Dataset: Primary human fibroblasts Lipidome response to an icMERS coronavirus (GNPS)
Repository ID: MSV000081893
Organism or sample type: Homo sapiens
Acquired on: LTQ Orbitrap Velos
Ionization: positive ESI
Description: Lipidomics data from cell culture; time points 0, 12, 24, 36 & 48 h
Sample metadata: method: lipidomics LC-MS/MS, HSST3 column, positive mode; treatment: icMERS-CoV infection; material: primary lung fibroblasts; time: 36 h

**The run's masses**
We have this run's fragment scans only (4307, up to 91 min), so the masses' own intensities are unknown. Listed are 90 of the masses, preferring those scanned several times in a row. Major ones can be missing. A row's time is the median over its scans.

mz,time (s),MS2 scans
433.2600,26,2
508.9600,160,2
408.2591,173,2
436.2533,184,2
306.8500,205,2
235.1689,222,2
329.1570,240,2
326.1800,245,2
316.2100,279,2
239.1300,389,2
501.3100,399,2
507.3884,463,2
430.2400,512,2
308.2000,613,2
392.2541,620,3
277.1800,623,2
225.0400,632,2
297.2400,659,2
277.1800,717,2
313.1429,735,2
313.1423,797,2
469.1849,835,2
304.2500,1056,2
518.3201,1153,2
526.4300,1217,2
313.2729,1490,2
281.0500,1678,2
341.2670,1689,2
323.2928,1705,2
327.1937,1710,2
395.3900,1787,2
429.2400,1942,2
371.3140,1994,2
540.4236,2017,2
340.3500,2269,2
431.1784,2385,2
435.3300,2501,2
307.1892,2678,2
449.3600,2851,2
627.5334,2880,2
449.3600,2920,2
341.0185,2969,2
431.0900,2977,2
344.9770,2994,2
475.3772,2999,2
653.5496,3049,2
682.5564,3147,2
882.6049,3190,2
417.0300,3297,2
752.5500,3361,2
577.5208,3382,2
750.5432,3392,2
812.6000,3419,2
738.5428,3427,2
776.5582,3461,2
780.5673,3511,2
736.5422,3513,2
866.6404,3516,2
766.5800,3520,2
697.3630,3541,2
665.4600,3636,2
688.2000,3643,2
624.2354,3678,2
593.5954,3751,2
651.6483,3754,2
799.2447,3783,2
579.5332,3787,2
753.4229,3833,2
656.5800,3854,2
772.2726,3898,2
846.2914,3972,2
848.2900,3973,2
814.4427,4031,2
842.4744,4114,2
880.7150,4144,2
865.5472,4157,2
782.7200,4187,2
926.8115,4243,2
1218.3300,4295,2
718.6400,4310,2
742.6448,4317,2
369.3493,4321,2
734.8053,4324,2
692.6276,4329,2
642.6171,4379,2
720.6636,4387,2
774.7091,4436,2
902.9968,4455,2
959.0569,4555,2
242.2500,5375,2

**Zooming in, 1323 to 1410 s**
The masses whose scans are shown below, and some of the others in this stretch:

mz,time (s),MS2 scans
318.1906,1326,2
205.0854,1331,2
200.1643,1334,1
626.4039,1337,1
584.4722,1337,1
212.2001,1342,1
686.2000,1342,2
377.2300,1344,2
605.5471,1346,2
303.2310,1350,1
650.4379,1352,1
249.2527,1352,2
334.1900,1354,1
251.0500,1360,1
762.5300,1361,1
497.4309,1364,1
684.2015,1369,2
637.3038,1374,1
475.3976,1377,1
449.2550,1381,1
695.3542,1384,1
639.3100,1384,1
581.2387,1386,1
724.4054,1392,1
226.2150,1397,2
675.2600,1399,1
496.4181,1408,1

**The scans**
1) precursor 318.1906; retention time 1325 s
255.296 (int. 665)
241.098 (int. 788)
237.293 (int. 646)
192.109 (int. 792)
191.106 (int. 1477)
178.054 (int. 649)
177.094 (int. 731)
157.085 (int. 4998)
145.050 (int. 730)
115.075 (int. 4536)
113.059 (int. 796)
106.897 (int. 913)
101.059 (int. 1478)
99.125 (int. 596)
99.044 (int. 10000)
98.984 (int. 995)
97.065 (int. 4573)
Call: Ion C15H28NO6+, likely [M+NH4]+ of C15H24O6; structure open.
Peak formulas, by exact mass: 97.065 = C6H9O+; 99.044 = C5H7O2+; 101.059 = C5H9O2+; 113.059 = C6H9O2+; 115.075 = C6H11O2+; 145.050 = C6H9O4+ (loss of C9H19NO2); 157.085 = C8H13O3+ (loss of C7H15NO3); 191.106 = C12H15O2+

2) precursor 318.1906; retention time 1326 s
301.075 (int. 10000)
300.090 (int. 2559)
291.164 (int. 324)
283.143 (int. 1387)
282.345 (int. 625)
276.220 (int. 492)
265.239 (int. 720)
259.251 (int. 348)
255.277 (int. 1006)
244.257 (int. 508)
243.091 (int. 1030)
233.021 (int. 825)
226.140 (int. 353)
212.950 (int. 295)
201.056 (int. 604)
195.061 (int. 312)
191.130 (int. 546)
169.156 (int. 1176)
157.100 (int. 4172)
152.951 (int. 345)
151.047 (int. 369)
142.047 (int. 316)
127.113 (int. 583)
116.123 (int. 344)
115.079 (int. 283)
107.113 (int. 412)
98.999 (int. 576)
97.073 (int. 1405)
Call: The ion is C15H28NO6+. A better scan would help confirm this. Much of the strong signal is not assigned to this ion.

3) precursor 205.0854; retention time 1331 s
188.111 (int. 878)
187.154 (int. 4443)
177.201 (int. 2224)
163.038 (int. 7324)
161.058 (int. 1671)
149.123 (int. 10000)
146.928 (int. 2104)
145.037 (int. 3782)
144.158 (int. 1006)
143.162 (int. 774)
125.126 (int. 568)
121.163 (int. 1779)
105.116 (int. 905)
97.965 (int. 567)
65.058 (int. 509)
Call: The ion is C12H13O3+. A better scan would help confirm this. Much of the strong signal is not assigned to this ion.

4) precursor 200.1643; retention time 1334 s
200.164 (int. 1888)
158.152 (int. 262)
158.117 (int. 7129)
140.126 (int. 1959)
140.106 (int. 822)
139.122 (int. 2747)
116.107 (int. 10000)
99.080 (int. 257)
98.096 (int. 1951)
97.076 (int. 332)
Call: Ion C11H22NO2+, likely [M+H]+ of C11H21NO2; structure open.
Peak formulas, by exact mass: 98.096 = C6H12N+ (loss of C5H10O2); 116.107 = C6H14NO+ (loss of C5H8O); 140.106 = C8H14NO+ (loss of C3H8O); 158.117 = C8H16NO2+ (loss of C3H6); 200.164 = C11H22NO2+ precursor

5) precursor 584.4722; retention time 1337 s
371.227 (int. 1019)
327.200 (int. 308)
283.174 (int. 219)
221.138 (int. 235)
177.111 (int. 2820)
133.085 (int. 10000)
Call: Best ion formula, uncertain: C30H66NO9+. Class: Organooxygen compounds.
Structure candidates for C30H62O9 [M+NH4]+, most likely first: CCCCCCCCCCCCCCOCCOCCOCCOCCOCCOCCOCCOCCO: 29%; other: 71%
Peak formulas, by exact mass: 133.085 = C6H13O3+; 177.111 = C8H17O4+; 371.227 = C16H35O9+

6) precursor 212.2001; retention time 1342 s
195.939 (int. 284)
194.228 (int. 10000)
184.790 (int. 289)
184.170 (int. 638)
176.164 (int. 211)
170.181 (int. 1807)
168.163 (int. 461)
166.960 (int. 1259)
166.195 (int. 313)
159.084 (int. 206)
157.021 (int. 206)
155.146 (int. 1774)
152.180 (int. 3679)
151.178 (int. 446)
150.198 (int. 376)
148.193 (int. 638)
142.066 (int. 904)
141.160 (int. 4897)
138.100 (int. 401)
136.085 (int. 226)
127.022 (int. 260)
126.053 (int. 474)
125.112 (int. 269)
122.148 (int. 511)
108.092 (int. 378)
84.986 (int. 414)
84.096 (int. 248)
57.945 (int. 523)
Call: Neutral losses: C2H4O2 to 152.180. No formula scored well. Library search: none.

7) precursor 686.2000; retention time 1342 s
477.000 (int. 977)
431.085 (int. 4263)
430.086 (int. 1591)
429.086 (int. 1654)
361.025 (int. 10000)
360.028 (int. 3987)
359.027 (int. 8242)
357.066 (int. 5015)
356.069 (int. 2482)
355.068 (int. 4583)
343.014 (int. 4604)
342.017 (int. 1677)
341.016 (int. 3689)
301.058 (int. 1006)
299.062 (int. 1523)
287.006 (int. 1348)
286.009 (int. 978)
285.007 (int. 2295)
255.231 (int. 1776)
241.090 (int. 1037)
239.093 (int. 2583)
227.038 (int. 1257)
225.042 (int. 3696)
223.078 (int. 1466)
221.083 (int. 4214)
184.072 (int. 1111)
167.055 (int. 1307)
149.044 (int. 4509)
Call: Likely siloxane background ion.

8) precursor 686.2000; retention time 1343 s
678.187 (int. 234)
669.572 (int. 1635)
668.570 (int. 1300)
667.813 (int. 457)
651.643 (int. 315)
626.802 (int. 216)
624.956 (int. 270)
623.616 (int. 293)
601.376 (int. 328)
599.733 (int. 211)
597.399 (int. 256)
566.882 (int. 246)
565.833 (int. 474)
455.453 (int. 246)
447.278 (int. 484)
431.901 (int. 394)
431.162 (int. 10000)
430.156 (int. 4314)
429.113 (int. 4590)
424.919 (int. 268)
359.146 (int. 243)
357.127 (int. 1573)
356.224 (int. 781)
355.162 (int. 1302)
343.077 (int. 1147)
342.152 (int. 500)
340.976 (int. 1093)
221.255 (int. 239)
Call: Likely siloxane background ion. A better scan would help confirm this.

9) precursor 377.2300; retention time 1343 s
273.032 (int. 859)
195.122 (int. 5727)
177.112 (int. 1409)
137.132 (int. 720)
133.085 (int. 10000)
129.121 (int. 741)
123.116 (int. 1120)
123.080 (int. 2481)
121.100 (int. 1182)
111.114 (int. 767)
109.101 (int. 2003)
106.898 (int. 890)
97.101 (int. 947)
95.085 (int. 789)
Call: Best ion formula, uncertain: C22H33O5+. This spectrum alone may not be enough to confirm it.
Peak formulas, by exact mass: 95.085 = C7H11+; 97.101 = C7H13+; 109.101 = C8H13+; 121.100 = C9H13+; 123.080 = C8H11O+; 123.116 = C9H15+; 137.132 = C10H17+; 195.122 = C8H19O5+ (loss of C14H14)

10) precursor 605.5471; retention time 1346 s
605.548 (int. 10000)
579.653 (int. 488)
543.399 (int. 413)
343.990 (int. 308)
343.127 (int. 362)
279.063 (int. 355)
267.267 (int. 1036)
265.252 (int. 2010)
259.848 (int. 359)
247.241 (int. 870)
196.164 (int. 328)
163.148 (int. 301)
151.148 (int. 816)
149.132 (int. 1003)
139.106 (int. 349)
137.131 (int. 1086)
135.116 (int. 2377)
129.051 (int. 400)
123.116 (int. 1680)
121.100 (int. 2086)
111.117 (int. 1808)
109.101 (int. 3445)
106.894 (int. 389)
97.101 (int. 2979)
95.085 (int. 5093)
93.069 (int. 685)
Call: Ion C39H73O4+, likely [M+H-H2O]+ of C39H74O5; structure open. Class: Glycerolipids.
Peak formulas, by exact mass: 93.069 = C7H9+; 95.085 = C7H11+; 97.101 = C7H13+; 109.101 = C8H13+; 111.117 = C8H15+; 121.100 = C9H13+; 123.116 = C9H15+; 135.116 = C10H15+; 137.131 = C10H17+; 149.132 = C11H17+; 151.148 = C11H19+; 163.148 = C12H19+; 247.241 = C18H31+; 265.252 = C18H33O+; 267.267 = C18H35O+; 605.548 = C39H73O4+ precursor

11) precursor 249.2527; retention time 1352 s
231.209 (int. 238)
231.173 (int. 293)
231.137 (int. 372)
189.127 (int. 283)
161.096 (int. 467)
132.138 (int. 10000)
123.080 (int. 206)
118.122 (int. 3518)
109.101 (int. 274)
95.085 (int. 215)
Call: Low-mass fragments fit 132.138 C7H18NO+, 118.122 C6H16NO+. No formula scored well. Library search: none.

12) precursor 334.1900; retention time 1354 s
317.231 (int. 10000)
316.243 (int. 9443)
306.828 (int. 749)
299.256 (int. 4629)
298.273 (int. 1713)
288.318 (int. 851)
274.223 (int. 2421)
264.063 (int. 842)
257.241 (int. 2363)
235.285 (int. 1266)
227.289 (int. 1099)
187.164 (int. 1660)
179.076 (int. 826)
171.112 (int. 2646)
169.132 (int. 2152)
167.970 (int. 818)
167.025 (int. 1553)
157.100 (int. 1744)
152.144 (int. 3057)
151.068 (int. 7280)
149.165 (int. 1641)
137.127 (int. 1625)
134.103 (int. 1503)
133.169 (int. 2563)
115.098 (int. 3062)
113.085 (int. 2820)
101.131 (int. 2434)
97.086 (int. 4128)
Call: Low-mass fragments fit 152.144 C10H18N+, 101.131 C7H17+. No formula scored well. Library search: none.

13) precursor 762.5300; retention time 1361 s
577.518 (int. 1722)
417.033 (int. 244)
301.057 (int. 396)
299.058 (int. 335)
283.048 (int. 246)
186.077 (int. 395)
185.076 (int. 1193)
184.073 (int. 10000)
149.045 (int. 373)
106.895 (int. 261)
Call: Ion C40H77NO10P+, likely [M+H]+ of C40H76NO10P; structure open. Class: Glycerophospholipids.
Peak formulas, by exact mass: 184.073 = C5H15NO4P+; 577.518 = C37H69O4+ (loss of C3H8NO6P)

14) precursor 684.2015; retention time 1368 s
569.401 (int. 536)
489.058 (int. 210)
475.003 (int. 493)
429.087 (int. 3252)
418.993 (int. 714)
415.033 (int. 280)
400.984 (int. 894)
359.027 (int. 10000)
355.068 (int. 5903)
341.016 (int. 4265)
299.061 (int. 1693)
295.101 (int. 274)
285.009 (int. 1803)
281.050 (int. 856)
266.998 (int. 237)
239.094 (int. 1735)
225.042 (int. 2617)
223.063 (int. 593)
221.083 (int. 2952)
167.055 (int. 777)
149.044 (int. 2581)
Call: Likely siloxane background ion.

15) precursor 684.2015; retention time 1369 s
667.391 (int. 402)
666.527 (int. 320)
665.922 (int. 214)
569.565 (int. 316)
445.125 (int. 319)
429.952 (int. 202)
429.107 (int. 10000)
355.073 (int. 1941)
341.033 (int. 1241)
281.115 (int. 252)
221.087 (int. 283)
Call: Likely siloxane background ion. A better scan would help confirm this.

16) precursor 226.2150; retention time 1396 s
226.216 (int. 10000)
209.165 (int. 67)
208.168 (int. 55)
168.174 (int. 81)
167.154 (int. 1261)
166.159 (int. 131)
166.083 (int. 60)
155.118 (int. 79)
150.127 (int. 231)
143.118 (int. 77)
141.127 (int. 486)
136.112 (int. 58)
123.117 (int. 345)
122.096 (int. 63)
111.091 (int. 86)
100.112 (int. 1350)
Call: Low-mass fragments fit 168.174 C11H22N+, 167.154 C10H19N2+, 166.159 C11H20N+, 123.117 C9H15+, 100.112 C6H14N+. No formula scored well. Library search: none.

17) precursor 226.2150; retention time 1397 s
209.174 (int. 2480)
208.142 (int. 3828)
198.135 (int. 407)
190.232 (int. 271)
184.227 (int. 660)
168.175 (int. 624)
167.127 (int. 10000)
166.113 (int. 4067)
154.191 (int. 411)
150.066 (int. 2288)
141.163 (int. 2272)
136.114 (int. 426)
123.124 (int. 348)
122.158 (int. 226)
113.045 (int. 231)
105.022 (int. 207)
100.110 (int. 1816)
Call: Low-mass fragments fit 168.175 C11H22N+, 141.163 C10H21+. No formula scored well. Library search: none.

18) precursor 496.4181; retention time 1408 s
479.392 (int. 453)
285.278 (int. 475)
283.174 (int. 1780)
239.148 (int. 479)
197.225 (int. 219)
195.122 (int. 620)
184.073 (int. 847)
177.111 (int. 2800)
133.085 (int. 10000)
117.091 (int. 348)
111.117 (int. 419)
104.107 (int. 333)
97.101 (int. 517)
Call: Ion C26H58NO7+, likely [M+NH4]+ of C26H54O7; structure open.
Structure candidates for C26H54O7 [M+NH4]+, most likely first: 3,6,9,12,15,18-Hexaoxadotriacontan-1-ol, CCCCCCCCCCCCCCOCCOCCOCCOCCOCCOCCO: 43%; CCCCCCCCCCCCC(C)OCCOCCOCCOCCOCCOCCO (in silico): 7%; other: 50%
Peak formulas, by exact mass: 97.101 = C7H13+; 111.117 = C8H15+; 195.122 = C8H19O5+; 239.148 = C10H23O6+; 283.174 = C12H27O7+; 479.392 = C26H55O7+ (loss of NH3)

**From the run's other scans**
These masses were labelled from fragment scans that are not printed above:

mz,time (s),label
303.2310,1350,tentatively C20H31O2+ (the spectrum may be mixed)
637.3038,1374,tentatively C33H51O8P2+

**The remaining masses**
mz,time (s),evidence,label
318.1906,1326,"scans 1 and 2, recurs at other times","probably C15H24O6 [M+NH4]+ (perhaps background, or a peak's tail)"
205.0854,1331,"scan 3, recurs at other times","probably C12H13O3+ (the spectrum may be mixed) (perhaps background, or a peak's tail)"
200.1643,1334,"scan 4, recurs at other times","probably C11H21NO2 [M+H]+ (perhaps background, or a peak's tail)"
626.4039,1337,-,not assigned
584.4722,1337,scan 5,tentatively C30H66NO9+
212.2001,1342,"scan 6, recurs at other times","not assigned (perhaps background, or a peak's tail)"
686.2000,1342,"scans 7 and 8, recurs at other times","probably a siloxane background ion (perhaps background, or a peak's tail)"
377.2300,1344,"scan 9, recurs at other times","tentatively C22H33O5+ (perhaps background, or a peak's tail)"
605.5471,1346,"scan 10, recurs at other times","probably C39H74O5 [M+H-H2O]+ (perhaps background, or a peak's tail)"
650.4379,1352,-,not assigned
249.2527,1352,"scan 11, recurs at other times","not assigned (perhaps background, or a peak's tail)"
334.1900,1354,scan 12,not assigned
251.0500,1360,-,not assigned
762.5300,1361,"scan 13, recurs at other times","probably C40H76NO10P [M+H]+ (perhaps background, or a peak's tail)"
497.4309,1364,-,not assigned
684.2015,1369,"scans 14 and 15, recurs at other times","probably a siloxane background ion (perhaps background, or a peak's tail)"
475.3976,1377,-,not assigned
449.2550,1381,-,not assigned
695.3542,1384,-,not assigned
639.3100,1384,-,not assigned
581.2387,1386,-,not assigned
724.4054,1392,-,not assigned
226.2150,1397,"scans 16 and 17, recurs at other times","not assigned (perhaps background, or a peak's tail)"
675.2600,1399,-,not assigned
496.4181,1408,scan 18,probably C26H54O7 [M+NH4]+